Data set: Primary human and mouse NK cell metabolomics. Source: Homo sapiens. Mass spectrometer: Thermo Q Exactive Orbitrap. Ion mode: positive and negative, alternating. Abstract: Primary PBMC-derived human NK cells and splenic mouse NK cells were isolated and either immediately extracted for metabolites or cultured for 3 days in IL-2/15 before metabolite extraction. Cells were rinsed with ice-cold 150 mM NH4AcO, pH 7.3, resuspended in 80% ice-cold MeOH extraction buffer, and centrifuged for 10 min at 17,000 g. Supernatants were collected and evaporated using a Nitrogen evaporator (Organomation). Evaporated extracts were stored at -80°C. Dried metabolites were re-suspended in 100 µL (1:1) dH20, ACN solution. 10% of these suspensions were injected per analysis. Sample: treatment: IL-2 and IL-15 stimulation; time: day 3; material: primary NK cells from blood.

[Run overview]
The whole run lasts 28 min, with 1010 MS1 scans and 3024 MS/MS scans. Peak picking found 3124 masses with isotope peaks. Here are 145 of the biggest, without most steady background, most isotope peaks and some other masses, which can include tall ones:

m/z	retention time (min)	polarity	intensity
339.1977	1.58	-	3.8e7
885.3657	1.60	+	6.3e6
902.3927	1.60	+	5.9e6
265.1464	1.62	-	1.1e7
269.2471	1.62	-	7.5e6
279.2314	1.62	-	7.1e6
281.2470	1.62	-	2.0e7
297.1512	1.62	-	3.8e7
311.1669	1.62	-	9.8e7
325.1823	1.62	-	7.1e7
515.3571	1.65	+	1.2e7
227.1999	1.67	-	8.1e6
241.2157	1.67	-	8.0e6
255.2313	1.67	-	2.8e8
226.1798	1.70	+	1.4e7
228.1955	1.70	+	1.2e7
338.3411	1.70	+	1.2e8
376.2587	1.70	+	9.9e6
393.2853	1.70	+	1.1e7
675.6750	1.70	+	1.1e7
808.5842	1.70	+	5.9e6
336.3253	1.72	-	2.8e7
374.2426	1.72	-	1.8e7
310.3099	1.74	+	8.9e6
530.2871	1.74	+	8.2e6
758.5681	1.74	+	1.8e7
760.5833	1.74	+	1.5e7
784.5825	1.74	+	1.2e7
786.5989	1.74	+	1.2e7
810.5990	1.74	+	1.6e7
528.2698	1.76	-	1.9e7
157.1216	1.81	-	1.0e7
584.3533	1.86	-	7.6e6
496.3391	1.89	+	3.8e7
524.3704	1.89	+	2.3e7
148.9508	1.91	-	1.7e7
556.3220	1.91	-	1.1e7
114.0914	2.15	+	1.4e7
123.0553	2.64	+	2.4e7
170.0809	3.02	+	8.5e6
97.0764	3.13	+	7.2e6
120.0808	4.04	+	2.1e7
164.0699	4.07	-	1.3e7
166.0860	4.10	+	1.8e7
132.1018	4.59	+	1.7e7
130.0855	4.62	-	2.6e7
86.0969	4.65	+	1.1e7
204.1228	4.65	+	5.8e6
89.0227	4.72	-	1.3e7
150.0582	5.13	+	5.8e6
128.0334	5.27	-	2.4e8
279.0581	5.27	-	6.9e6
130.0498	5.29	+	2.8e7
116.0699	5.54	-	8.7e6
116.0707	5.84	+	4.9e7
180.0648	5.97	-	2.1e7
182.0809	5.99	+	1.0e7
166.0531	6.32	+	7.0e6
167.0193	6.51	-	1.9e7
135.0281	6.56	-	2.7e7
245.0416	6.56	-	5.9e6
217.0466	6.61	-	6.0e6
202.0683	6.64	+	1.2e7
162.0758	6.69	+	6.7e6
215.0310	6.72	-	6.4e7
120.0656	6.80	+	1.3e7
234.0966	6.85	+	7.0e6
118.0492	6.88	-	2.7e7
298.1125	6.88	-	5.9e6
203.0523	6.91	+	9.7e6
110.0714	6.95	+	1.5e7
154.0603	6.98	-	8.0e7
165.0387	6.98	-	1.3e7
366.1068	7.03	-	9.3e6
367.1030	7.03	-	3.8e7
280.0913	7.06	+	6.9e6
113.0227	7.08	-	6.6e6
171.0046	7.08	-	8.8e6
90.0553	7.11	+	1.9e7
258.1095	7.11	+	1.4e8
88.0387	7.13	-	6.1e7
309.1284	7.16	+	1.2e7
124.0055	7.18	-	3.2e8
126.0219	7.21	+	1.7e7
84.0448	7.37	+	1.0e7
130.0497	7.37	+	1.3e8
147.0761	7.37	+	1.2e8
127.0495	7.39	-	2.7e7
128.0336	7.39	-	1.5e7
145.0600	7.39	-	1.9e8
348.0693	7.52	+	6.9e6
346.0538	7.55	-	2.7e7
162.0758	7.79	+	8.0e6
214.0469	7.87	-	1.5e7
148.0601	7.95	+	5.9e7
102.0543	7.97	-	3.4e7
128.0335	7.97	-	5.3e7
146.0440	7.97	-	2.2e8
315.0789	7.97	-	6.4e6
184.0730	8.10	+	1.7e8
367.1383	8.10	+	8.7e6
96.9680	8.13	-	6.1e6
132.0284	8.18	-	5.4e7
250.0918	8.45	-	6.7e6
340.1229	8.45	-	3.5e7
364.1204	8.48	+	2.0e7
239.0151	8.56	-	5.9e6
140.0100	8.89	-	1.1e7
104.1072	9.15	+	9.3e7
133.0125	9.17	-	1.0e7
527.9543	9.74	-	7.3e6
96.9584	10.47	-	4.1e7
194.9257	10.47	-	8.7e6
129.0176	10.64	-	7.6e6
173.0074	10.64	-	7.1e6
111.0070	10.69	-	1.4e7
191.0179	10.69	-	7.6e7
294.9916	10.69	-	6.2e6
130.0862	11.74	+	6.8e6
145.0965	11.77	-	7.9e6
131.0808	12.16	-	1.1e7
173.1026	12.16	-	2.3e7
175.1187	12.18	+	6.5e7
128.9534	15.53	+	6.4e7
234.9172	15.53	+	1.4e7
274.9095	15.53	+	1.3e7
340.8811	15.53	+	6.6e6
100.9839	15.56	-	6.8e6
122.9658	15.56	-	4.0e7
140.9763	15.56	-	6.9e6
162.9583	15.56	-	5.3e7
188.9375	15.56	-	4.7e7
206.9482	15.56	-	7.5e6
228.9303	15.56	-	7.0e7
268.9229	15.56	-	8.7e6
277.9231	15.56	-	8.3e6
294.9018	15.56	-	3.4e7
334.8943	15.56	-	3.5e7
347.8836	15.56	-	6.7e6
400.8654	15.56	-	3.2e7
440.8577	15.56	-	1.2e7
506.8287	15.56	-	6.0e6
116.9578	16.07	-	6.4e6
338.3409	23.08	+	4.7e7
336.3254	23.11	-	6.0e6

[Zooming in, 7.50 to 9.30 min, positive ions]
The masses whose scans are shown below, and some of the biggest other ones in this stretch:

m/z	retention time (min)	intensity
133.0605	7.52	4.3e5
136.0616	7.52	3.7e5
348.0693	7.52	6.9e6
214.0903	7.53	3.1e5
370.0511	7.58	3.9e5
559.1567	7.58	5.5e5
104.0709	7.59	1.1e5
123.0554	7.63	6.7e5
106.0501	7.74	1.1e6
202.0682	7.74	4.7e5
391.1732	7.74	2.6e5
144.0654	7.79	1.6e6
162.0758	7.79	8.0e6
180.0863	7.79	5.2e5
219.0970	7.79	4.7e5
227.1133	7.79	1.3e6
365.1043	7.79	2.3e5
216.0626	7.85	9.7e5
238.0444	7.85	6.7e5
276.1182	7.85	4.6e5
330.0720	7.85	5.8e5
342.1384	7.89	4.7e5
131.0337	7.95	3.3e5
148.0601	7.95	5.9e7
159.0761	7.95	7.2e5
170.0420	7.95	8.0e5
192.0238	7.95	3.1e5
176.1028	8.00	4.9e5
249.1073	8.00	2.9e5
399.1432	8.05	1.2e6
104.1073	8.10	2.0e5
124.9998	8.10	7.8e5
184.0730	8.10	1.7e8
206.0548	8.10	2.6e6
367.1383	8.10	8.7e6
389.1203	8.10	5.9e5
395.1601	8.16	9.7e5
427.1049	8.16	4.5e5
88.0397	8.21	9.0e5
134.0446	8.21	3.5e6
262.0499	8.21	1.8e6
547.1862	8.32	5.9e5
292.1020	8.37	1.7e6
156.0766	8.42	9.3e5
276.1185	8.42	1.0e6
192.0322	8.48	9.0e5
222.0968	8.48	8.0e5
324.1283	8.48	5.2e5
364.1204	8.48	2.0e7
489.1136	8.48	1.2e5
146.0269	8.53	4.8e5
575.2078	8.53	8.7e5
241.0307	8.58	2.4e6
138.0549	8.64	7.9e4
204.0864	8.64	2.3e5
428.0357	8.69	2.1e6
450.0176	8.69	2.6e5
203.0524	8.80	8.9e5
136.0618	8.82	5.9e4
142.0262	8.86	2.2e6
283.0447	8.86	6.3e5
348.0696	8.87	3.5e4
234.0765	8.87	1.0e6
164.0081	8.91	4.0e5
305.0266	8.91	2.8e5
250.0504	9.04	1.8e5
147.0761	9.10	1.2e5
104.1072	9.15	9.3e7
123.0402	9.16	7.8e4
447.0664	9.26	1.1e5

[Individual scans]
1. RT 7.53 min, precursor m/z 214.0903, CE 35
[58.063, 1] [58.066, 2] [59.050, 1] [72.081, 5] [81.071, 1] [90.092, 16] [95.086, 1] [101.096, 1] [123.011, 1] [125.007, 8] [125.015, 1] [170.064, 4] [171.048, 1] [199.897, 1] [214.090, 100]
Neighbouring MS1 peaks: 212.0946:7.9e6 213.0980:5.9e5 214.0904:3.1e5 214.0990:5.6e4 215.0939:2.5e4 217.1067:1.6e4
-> Ion formula probably C7H18NO4S+. The selected precursor is its M+2 isotope peak. (p = 0.64)

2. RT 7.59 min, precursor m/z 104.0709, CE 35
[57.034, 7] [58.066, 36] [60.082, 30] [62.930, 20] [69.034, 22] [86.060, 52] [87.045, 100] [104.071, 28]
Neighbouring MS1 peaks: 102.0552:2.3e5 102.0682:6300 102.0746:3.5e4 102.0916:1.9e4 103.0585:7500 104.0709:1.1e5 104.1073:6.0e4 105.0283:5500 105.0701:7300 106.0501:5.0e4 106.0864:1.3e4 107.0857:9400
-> [M+H]+ of C4H9NO2, probably gamma-Aminobutyric acid, NCCCC(=O)O. (p = 0.72).
Peak assignments: 104.071: C4H10NO2+ (precursor) | 87.045: C4H7O2+ (loss of NH3) | 86.060: C4H8NO+ (loss of H2O) | 69.034: C4H5O+ (loss of H2O + NH3) | 60.082: C3H10N+ (loss of CO2) | 58.066: C3H8N+ (loss of CH2O2) | 57.034: C3H5O+ (loss of CH5NO)
Candidates for C4H9NO2 [M+H]+, with the chance of each: 0.72 gamma-Aminobutyric acid, NCCCC(=O)O | 0.28 not listed

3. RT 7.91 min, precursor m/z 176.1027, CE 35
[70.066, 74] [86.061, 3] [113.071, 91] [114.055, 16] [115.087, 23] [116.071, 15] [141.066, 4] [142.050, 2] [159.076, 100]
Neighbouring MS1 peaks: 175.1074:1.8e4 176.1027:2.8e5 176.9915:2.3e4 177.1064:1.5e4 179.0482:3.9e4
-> Citrulline, C6H13N3O3, [M+H]+, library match (level 2). SMILES NC(=O)NCCCC(N)C(=O)O. Class: Organic acids and derivatives > Carboxylic acids and derivatives.
Peak assignments: 159.076: C6H11N2O3+ (loss of NH3) | 141.066: C6H9N2O2+ (loss of H2O + NH3) | 116.071: C5H10NO2+ (*CCCC(N)C(=O)O) | 115.087: C5H11N2O+ (loss of CH3NO2) | 114.055: C5H8NO2+ (loss of CH6N2O) | 113.071: C5H9N2O+ (loss of CH5NO2) | 86.061: C4H8NO+ (loss of C2H6N2O2) | 70.066: C4H8N+

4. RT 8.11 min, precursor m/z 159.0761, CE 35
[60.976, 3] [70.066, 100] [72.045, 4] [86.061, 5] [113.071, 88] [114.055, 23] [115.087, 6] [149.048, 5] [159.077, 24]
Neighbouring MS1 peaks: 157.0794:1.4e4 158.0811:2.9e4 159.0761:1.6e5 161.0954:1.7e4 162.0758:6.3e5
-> This mass peaks at the same time as that of scan 3, and together they fit one molecule, C6H13N3O3, as [M+H]+ there and [M+H-NH3]+ here. So this ion is probably C6H11N2O3+.
Peak assignments: 159.077: C6H11N2O3+ (precursor) | 115.087: C5H11N2O+ (loss of CO2) | 114.055: C5H8NO2+ (loss of CH3NO) | 113.071: C5H9N2O+ (loss of CH2O2) | 86.061: C4H8NO+ (loss of C2H3NO2) | 70.066: C4H8N+ (loss of C2H3NO3)
Candidates for C6H10N2O3 [M+H]+, with the chance of each: 0.09 NC(CCCN=C=O)C(=O)O (in silico) | 0.07 2-oxo-1,3-diazepane-4-carboxylic acid, O=C1NCCCC(C(=O)O)N1 | 0.84 not listed

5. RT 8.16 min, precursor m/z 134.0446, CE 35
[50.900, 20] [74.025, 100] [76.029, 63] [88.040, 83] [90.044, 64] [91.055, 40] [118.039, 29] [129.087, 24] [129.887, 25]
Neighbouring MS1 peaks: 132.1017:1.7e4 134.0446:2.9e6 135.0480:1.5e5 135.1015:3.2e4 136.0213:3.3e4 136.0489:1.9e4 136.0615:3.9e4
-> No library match. No formula scored well. Mass differences fit CH2O2 to 88.040, C2H4O2 to 74.025. Small ions: 88.040 C3H6NO2+, 74.025 C2H4NO2+.

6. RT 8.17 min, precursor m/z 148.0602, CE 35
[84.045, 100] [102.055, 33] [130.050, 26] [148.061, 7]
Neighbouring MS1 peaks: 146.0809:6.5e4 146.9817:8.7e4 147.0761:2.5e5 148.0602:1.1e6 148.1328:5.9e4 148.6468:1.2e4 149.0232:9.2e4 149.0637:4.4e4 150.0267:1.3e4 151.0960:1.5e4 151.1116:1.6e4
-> Putatively glutamic acid (C5H9NO4, [M+H]+): NC(CCC(=O)O)C(=O)O. Belongs to Organic acids and derivatives / Carboxylic acids and derivatives.
Peak assignments: 148.061: C5H10NO4+ (precursor) | 130.050: C5H8NO3+ (loss of H2O) | 102.055: C4H8NO2+ (loss of CH2O2) | 84.045: C4H6NO+ (loss of CH2O2 + H2O)

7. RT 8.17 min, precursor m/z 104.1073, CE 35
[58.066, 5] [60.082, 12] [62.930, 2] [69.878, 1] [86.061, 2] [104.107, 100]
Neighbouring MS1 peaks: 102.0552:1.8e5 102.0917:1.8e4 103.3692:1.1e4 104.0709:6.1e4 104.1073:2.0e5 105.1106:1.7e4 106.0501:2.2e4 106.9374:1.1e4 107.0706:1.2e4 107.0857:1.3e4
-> [M]+ of C5H14NO; a weak lead is Choline, C[N+](C)(C)CCO or something close to it. (p = 0.57). Class: Organonitrogen compounds.
Peak assignments: 104.107: C5H14NO+ (precursor) | 60.082: C3H10N+ (loss of C2H4O) | 58.066: C3H8N+ (loss of C2H6O)
Candidates for C5H14NO [M]+, with the chance of each: 0.37 Choline, C[N+](C)(C)CCO | 0.63 not listed

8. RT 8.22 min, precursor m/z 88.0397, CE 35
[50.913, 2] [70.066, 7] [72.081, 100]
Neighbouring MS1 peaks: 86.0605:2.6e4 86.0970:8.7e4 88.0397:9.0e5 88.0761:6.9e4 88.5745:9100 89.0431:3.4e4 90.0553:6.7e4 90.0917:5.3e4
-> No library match. No formula scored well.

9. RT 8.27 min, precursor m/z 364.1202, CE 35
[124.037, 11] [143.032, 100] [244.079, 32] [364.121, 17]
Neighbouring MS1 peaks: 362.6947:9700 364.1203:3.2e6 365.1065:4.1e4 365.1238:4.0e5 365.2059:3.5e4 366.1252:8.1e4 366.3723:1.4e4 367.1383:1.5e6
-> Likely formula C12H23NO10 ([M+Na]+, ion C12H23NNaO10+). (p = 0.99).
Peak assignments: 364.121: C12H23NNaO10+ (precursor) | 244.079: C8H15NNaO6+ | 143.032: C4H8NaO4+ | 124.037: C4H7NNaO2+

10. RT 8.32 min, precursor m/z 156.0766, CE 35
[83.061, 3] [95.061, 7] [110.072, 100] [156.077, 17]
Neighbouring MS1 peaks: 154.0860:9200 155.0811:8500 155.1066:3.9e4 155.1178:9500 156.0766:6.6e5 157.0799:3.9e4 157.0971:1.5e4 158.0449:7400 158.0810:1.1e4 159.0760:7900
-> Likely histidine, NC(Cc1c[nH]cn1)C(=O)O or a close isomer (C6H9N3O2, [M+H]+). (p = 0.78). Class: Carboxylic acids and derivatives.
Peak assignments: 156.077: C6H10N3O2+ (precursor) | 110.072: C5H8N3+ (loss of CH2O2) | 95.061: C5H7N2+ (loss of CH3NO2)
Candidates for C6H9N3O2 [M+H]+, with the chance of each: 0.45 histidine, NC(Cc1c[nH]cn1)C(=O)O | 0.55 not listed

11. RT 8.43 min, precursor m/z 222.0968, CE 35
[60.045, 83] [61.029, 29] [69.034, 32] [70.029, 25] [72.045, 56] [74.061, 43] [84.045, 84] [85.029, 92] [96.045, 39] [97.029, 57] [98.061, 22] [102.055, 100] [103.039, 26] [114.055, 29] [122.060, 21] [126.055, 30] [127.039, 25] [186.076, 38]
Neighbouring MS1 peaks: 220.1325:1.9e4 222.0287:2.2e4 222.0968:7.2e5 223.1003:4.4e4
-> Level 3: related to the [M+H]+ ion of 2-amino-3,4,5,6-tetrahydroxyhexanal, NC(C=O)C(O)C(O)C(O)CO, with +C2H2O (+42.0106 Da). So [M+H]+ of C8H15NO6. The link is tentative.
Peak assignments: 186.076: C8H12NO4+ (loss of 2 H2O) | 127.039: C6H7O3+ | 126.055: C6H8NO2+ | 122.060: C7H8NO+ | 114.055: C5H8NO2+ | 103.039: C4H7O3+ | 102.055: C4H8NO2+ | 98.061: C5H8NO+ | 97.029: C5H5O2+ | 96.045: C5H6NO+ | 85.029: C4H5O2+ | 84.045: C4H6NO+ | 72.045: C3H6NO+ | 70.029: C3H4NO+ | 69.034: C4H5O+ | 61.029: C2H5O2+ | 60.045: C2H6NO+

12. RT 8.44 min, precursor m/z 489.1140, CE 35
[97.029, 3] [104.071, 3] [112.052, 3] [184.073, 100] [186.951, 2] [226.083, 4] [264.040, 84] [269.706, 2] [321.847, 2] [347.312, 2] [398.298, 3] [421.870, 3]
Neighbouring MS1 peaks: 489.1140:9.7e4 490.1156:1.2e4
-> The ion is C14H27N4O11P2+. (p = 0.96). Class: Pyrimidine nucleotides.
Peak assignments: 226.083: C9H12N3O4+

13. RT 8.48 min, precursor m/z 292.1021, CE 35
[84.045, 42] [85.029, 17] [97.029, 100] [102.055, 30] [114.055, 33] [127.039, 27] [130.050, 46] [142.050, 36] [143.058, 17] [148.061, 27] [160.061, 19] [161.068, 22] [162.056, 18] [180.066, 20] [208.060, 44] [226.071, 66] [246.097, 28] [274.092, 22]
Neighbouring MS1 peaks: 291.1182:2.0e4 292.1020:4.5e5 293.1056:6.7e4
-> The ion is C11H18NO8+. (p = 1.00). Class: Carboxylic acids and derivatives.
Peak assignments: 274.092: C11H16NO7+ (loss of H2O) | 246.097: C10H16NO6+ (loss of CH2O2) | 226.071: C10H12NO5+ | 208.060: C10H10NO4+ | 180.066: C9H10NO3+ | 162.056: C9H8NO2+ | 160.061: C6H10NO4+ | 148.061: C5H10NO4+ | 142.050: C6H8NO3+ | 130.050: C5H8NO3+ | 127.039: C6H7O3+ | 114.055: C5H8NO2+ | 102.055: C4H8NO2+ | 97.029: C5H5O2+ | 85.029: C4H5O2+ | 84.045: C4H6NO+

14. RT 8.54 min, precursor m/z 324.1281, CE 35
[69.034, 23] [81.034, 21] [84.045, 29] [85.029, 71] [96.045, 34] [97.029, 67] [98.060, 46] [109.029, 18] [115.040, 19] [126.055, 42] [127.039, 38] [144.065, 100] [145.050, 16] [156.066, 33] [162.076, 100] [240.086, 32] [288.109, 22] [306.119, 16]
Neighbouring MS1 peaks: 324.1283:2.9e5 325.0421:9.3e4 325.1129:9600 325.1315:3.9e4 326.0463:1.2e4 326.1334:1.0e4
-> The ion is C12H22NO9+. (p = 1.00).
Peak assignments: 306.119: C12H20NO8+ (loss of H2O) | 288.109: C12H18NO7+ (loss of 2 H2O) | 240.086: C11H14NO5+ | 162.076: C6H12NO4+ | 156.066: C7H10NO3+ | 145.050: C6H9O4+ | 144.065: C6H10NO3+ | 127.039: C6H7O3+ | 126.055: C6H8NO2+ | 115.040: C5H7O3+ | 109.029: C6H5O2+ | 98.060: C5H8NO+ | 97.029: C5H5O2+ | 96.045: C5H6NO+ | 85.029: C4H5O2+ | 84.045: C4H6NO+ | 81.034: C5H5O+ | 69.034: C4H5O+

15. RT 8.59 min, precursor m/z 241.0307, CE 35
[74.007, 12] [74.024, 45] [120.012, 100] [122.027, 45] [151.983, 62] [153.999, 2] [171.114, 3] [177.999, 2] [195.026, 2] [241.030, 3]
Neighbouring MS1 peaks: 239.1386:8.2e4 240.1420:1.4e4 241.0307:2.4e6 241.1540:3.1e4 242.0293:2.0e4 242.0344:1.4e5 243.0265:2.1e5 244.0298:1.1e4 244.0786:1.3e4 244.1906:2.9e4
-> Level 2: Cystine | C6H12N2O4S2 | [M+H]+ | NC(CSSCC(N)C(=O)O)C(=O)O Regioisomers cannot be ruled out by MS2. Compound class: Organic acids and derivatives > Carboxylic acids and derivatives.
Peak assignments: 241.030: C6H13N2O4S2+ (precursor) | 177.999: C5H8NO2S2+ (loss of CH5NO2) | 153.999: C3H8NO2S2+ (loss of C3H5NO2) | 151.983: C3H6NO2S2+ (loss of C3H7NO2) | 122.027: C3H8NO2S+ | 120.012: C3H6NO2S+ | 74.024: C2H4NO2+ | 74.007: C2H4NS+

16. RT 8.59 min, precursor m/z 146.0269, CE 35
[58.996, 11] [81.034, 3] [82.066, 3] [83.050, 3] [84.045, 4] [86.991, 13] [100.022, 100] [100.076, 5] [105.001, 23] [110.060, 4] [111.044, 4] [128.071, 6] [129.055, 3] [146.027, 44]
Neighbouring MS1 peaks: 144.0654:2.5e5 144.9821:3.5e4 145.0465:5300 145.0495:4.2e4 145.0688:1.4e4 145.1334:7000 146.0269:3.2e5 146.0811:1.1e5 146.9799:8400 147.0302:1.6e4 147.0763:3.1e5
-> The ion is C5H8NO2S+. (p = 1.00). Class: Carboxylic acids and derivatives. Possibly formed in the source.
Peak assignments: 146.027: C5H8NO2S+ (precursor) | 105.001: C3H5O2S+ (loss of C2H3N) | 100.022: C4H6NS+ (loss of CH2O2) | 86.991: C3H3OS+ (loss of C2H5NO) | 58.996: C2H3S+ (loss of C3H5NO2)

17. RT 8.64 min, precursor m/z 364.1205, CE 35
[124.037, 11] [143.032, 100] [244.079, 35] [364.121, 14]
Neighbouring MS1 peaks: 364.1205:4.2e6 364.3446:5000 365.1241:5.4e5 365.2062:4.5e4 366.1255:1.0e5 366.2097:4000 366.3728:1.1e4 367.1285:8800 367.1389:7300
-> Likely formula C12H23NO10 ([M+Na]+, ion C12H23NNaO10+). (p = 0.99).
Peak assignments: 364.121: C12H23NNaO10+ (precursor) | 244.079: C8H15NNaO6+ | 143.032: C4H8NaO4+ | 124.037: C4H7NNaO2+

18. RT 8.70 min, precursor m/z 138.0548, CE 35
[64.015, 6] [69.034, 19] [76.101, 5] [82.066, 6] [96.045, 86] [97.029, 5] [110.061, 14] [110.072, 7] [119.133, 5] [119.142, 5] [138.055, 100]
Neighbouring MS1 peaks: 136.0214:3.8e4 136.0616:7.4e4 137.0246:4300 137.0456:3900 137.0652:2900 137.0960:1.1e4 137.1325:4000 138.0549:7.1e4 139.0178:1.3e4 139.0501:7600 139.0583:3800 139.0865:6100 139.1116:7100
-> The ion is C7H8NO2+. (p = 1.00).
Peak assignments: 138.055: C7H8NO2+ (precursor) | 110.061: C6H8NO+ (loss of CO) | 97.029: C5H5O2+ (loss of C2H3N) | 96.045: C5H6NO+ (loss of C2H2O) | 82.066: C5H8N+ (loss of C2O2) | 69.034: C4H5O+ (loss of C3H3NO)

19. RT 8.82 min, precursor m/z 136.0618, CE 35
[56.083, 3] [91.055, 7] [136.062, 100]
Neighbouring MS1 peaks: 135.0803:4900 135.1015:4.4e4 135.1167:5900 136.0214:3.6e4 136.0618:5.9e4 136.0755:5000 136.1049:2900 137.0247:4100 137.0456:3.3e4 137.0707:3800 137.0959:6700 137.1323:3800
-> Ion formula probably C5H6N5+. Possibly formed in the source.

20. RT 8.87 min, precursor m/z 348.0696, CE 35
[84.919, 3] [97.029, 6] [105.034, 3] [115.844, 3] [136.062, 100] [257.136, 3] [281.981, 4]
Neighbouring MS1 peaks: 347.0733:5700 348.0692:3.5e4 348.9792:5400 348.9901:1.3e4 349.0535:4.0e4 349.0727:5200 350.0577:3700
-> [M+H]+ of C10H14N5O7P, probably adenosine 5'-monophosphate, Nc1ncnc2c1ncn2C1OC(COP(=O)(O)O)C(O)C1O. (p = 0.79). Class: Purine nucleotides.
Peak assignments: 97.029: C5H5O2+
Candidates for C10H14N5O7P [M+H]+, with the chance of each: 0.79 adenosine 5'-monophosphate, Nc1ncnc2c1ncn2C1OC(COP(=O)(O)O)C(O)C1O | 0.03 3'-AMP, Nc1ncnc2c1ncn2C1OC(CO)C(OP(=O)(O)O)C1O | 0.18 not listed

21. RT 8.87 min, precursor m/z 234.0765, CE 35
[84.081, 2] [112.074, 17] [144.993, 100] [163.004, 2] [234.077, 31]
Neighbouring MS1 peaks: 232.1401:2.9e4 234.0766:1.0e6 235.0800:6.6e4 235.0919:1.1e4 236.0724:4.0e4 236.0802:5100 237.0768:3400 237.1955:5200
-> Likely formula C7H17NO4S ([M+Na]+, ion C7H17NNaO4S+). (p = 0.88). Class: Organic sulfonic acids and derivatives.
Peak assignments: 234.077: C7H17NNaO4S+ (precursor) | 144.993: C3H6NaO3S+ (loss of C4H11NO) | 112.074: C4H11NNaO+
Candidates for C7H17NO4S [M+Na]+, with the chance of each: 0.33 C[N+](C)(CCO)CCCS(=O)(=O)[O-] | 0.67 not listed

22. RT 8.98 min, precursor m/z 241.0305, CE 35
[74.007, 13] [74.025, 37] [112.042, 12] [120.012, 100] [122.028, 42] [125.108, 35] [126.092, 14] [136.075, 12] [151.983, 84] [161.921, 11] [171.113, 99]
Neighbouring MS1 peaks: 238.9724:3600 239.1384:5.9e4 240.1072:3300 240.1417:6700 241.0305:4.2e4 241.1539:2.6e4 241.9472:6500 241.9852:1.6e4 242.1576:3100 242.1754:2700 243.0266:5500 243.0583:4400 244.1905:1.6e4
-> [M+H]+ of C6H12N2O4S2, probably Cystine, NC(CSSCC(N)C(=O)O)C(=O)O. (p = 0.85). Class: Carboxylic acids and derivatives.
Peak assignments: 151.983: C3H6NO2S2+ (loss of C3H7NO2) | 122.028: C3H8NO2S+ | 120.012: C3H6NO2S+ | 74.025: C2H4NO2+ | 74.007: C2H4NS+
Candidates for C6H12N2O4S2 [M+H]+, with the chance of each: 0.85 Cystine, NC(CSSCC(N)C(=O)O)C(=O)O | 0.15 not listed

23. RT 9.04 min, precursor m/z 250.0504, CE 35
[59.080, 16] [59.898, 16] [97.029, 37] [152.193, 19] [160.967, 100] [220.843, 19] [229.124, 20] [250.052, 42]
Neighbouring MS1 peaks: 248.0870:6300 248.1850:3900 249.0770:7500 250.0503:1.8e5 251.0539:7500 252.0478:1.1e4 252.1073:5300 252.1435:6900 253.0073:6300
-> Ion formula probably C7H17KNO4S+. This ion alone may not settle the call. (p = 0.86).
Peak assignments: 250.052: C7H17KNO4S+ (precursor) | 160.967: C3H6KO3S+ (loss of C4H11NO) | 97.029: C5H5O2+

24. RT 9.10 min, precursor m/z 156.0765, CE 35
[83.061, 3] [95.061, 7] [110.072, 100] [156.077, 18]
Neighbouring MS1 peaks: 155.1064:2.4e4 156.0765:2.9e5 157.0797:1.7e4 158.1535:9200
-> histidine, C6H9N3O2, [M+H]+, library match (level 2). SMILES NC(Cc1c[nH]cn1)C(=O)O. (Organic acids and derivatives > Carboxylic acids and derivatives).
Peak assignments: 156.077: C6H10N3O2+ (precursor) | 110.072: C5H8N3+ histidine immonium | 95.061: C5H7N2+ (loss of CH3NO2) | 83.061: C4H7N2+ (*Cc1c[nH]cn1)

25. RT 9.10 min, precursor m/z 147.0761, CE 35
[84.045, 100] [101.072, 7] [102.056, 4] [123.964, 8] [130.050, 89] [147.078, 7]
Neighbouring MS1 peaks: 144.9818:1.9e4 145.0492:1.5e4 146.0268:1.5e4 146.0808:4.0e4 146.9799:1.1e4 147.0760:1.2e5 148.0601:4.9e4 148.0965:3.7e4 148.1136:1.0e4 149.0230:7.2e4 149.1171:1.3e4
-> Level 2: Glutamine | C5H10N2O3 | [M+H]+ | NC(=O)CCC(N)C(=O)O. (Organic acids and derivatives / Carboxylic acids and derivatives).
Peak assignments: 147.078: C5H11N2O3+ (precursor) | 130.050: C5H8NO3+ (loss of NH3) | 102.056: C4H8NO2+ (loss of CH3NO) | 101.072: C4H9N2O+ (loss of CH2O2) | 84.045: C4H6NO+ (loss of CH5NO2)

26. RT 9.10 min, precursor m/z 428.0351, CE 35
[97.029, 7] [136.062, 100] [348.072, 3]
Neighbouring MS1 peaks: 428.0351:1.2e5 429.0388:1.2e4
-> Tentatively Adenosine 5'-diphosphate, Nc1ncnc2c1ncn2C1OC(COP(=O)(O)OP(=O)(O)O)C(O)C1O (C10H15N5O10P2, [M+H]+). (p = 0.69). Class: Purine nucleotides.
Peak assignments: 97.029: C5H5O2+
Candidates for C10H15N5O10P2 [M+H]+, with the chance of each: 0.69 Adenosine 5'-diphosphate, Nc1ncnc2c1ncn2C1OC(COP(=O)(O)OP(=O)(O)O)C(O)C1O | 0.05 Adenosine 3',5'-diphosphate, Nc1ncnc2c1ncn2C1OC(COP(=O)(O)O)C(OP(=O)(O)O)C1O | 0.26 not listed

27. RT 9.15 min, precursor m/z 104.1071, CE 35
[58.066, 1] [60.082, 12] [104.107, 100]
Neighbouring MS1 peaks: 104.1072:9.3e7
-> Ion formula probably C5H14NO+. (p = 0.70).
Peak assignments: 104.107: C5H14NO+ (precursor) | 60.082: C3H10N+ (loss of C2H4O) | 58.066: C3H8N+ (loss of C2H6O)

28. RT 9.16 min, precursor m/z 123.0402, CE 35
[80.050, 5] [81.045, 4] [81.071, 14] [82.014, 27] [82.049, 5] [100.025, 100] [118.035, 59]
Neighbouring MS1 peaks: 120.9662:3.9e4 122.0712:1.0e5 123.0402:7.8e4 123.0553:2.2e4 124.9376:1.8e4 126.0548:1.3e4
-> Reads as magnesium adduct ion (MgC4H7N2O+). (p = 0.89)

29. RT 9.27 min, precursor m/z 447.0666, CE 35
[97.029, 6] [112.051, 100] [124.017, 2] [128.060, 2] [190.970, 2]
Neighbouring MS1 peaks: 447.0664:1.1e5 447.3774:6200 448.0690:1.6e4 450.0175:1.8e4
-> Likely Cdp-ethanolamine, NCCOP(=O)(O)OP(=O)(O)OCC1OC(n2ccc(N)nc2=O)C(O)C1O or a close isomer (C11H20N4O11P2, [M+H]+). (p = 0.83). Class: Pyrimidine nucleotides.
Peak assignments: 112.051: C4H6N3O+ | 97.029: C5H5O2+
Candidates for C11H20N4O11P2 [M+H]+, with the chance of each: 0.50 Cdp-ethanolamine, NCCOP(=O)(O)OP(=O)(O)OCC1OC(n2ccc(N)nc2=O)C(O)C1O | 0.04 NCCOP(=O)(OCC1OC(n2ccc(N)nc2=O)C(O)C1O)OP(=O)(O)O | 0.46 not listed

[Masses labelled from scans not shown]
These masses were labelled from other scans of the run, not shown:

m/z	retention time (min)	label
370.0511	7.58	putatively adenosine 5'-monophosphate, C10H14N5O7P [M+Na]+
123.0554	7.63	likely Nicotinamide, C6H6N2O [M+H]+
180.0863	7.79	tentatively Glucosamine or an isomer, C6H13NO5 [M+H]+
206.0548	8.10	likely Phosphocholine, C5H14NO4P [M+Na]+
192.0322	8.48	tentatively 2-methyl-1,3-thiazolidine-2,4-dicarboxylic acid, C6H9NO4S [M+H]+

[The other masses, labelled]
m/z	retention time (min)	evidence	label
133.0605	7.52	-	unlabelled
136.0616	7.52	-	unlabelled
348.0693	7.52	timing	probably [M+H]+ of the molecule that gives 370.0511 (putatively adenosine 5'-monophosphate)
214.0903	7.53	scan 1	perhaps an isotope peak of C7H18NO4S+
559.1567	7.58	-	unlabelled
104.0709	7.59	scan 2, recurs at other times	likely gamma-Aminobutyric acid, C4H9NO2 [M+H]+ (perhaps background, or a peak's tail)
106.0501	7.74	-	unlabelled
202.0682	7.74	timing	probably [M+Na]+ of the molecule that gives 180.0863 (tentatively Glucosamine or an isomer)
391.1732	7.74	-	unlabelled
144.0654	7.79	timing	probably [M+H-2H2O]+ of the molecule that gives 180.0863 (tentatively Glucosamine or an isomer)
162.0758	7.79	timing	probably [M+H-H2O]+ of the molecule that gives 180.0863 (tentatively Glucosamine or an isomer)
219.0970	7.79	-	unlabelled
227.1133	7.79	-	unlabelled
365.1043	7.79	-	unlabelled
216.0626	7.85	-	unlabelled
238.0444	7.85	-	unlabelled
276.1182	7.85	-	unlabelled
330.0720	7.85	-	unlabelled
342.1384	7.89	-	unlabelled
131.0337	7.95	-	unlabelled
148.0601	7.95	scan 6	putatively glutamic acid, C5H9NO4 [M+H]+
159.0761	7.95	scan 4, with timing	probably [M+H-NH3]+ of the molecule that gives 176.1028 (putatively Citrulline)
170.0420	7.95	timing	probably [M+Na]+ of the molecule that gives 148.0601 (putatively glutamic acid)
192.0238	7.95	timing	probably [M+2Na-H]+ of the molecule that gives 148.0601 (putatively glutamic acid)
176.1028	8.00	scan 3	putatively Citrulline, C6H13N3O3 [M+H]+
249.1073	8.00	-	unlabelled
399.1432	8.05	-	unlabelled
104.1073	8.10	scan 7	tentatively Choline or an isomer, C5H14NO [M]+
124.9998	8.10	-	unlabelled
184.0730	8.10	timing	probably [M+H]+ of the molecule that gives 206.0548 (likely Phosphocholine)
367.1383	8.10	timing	probably [2M+H]+ of the molecule that gives 206.0548 (likely Phosphocholine)
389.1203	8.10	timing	probably [2M+Na]+ of the molecule that gives 206.0548 (likely Phosphocholine)
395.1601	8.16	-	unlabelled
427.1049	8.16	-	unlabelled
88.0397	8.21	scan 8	unlabelled
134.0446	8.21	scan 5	unlabelled
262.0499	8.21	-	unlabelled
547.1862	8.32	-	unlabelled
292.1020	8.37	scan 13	C11H18NO8+
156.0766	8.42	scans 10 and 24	likely histidine or an isomer, C6H9N3O2 [M+H]+
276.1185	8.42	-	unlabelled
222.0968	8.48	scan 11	probably C8H15NO6 [M+H]+
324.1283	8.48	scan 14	C12H22NO9+
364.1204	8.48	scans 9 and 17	probably C12H23NO10 [M+Na]+
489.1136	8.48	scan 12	C14H27N4O11P2+
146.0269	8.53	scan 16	C5H8NO2S+
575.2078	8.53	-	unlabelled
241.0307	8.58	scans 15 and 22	putatively Cystine, C6H12N2O4S2 [M+H]+
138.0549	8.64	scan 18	C7H8NO2+
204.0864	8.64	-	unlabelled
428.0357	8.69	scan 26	tentatively Adenosine 5'-diphosphate, C10H15N5O10P2 [M+H]+
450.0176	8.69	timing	probably [M+Na]+ of the molecule that gives 428.0357 (tentatively Adenosine 5'-diphosphate)
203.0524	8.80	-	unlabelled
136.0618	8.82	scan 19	tentatively C5H6N5+
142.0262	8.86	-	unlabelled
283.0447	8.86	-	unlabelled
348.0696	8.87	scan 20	likely adenosine 5'-monophosphate, C10H14N5O7P [M+H]+
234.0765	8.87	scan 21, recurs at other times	probably C7H17NO4S [M+Na]+ (perhaps background, or a peak's tail)
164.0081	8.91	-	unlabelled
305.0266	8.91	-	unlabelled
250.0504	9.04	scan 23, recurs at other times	tentatively C7H17KNO4S+ (perhaps background, or a peak's tail)
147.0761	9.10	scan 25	putatively Glutamine, C5H10N2O3 [M+H]+
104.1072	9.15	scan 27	tentatively C5H14NO+
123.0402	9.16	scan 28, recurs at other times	probably a magnesium adduct ion (perhaps background, or a peak's tail)
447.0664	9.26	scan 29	likely Cdp-ethanolamine or an isomer, C11H20N4O11P2 [M+H]+

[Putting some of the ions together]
- At 7.58 min, 2 masses probably come from one molecule, putatively adenosine 5'-monophosphate (C10H14N5O7P): 370.0511 [M+Na]+ and 348.0693 [M+H]+.
- At 7.79 min, 4 masses probably come from one molecule, tentatively Glucosamine or an isomer (C6H13NO5): 180.0863 [M+H]+, 202.0682 [M+Na]+, 162.0758 [M+H-H2O]+ and 144.0654 [M+H-2H2O]+.
- At 7.95 min, 3 masses probably come from one molecule, putatively glutamic acid (C5H9NO4): 148.0601 [M+H]+, 170.0420 [M+Na]+ and 192.0238 [M+2Na-H]+.
- At 8.00 min, 2 masses probably come from one molecule, putatively Citrulline (C6H13N3O3): 176.1028 [M+H]+ and 159.0761 [M+H-NH3]+.
- At 8.10 min, 4 masses probably come from one molecule, likely Phosphocholine (C5H14NO4P): 206.0548 [M+Na]+, 184.0730 [M+H]+, 367.1383 [2M+H]+ and 389.1203 [2M+Na]+.
- At 8.69 min, 2 masses probably come from one molecule, tentatively Adenosine 5'-diphosphate (C10H15N5O10P2): 428.0357 [M+H]+ and 450.0176 [M+Na]+.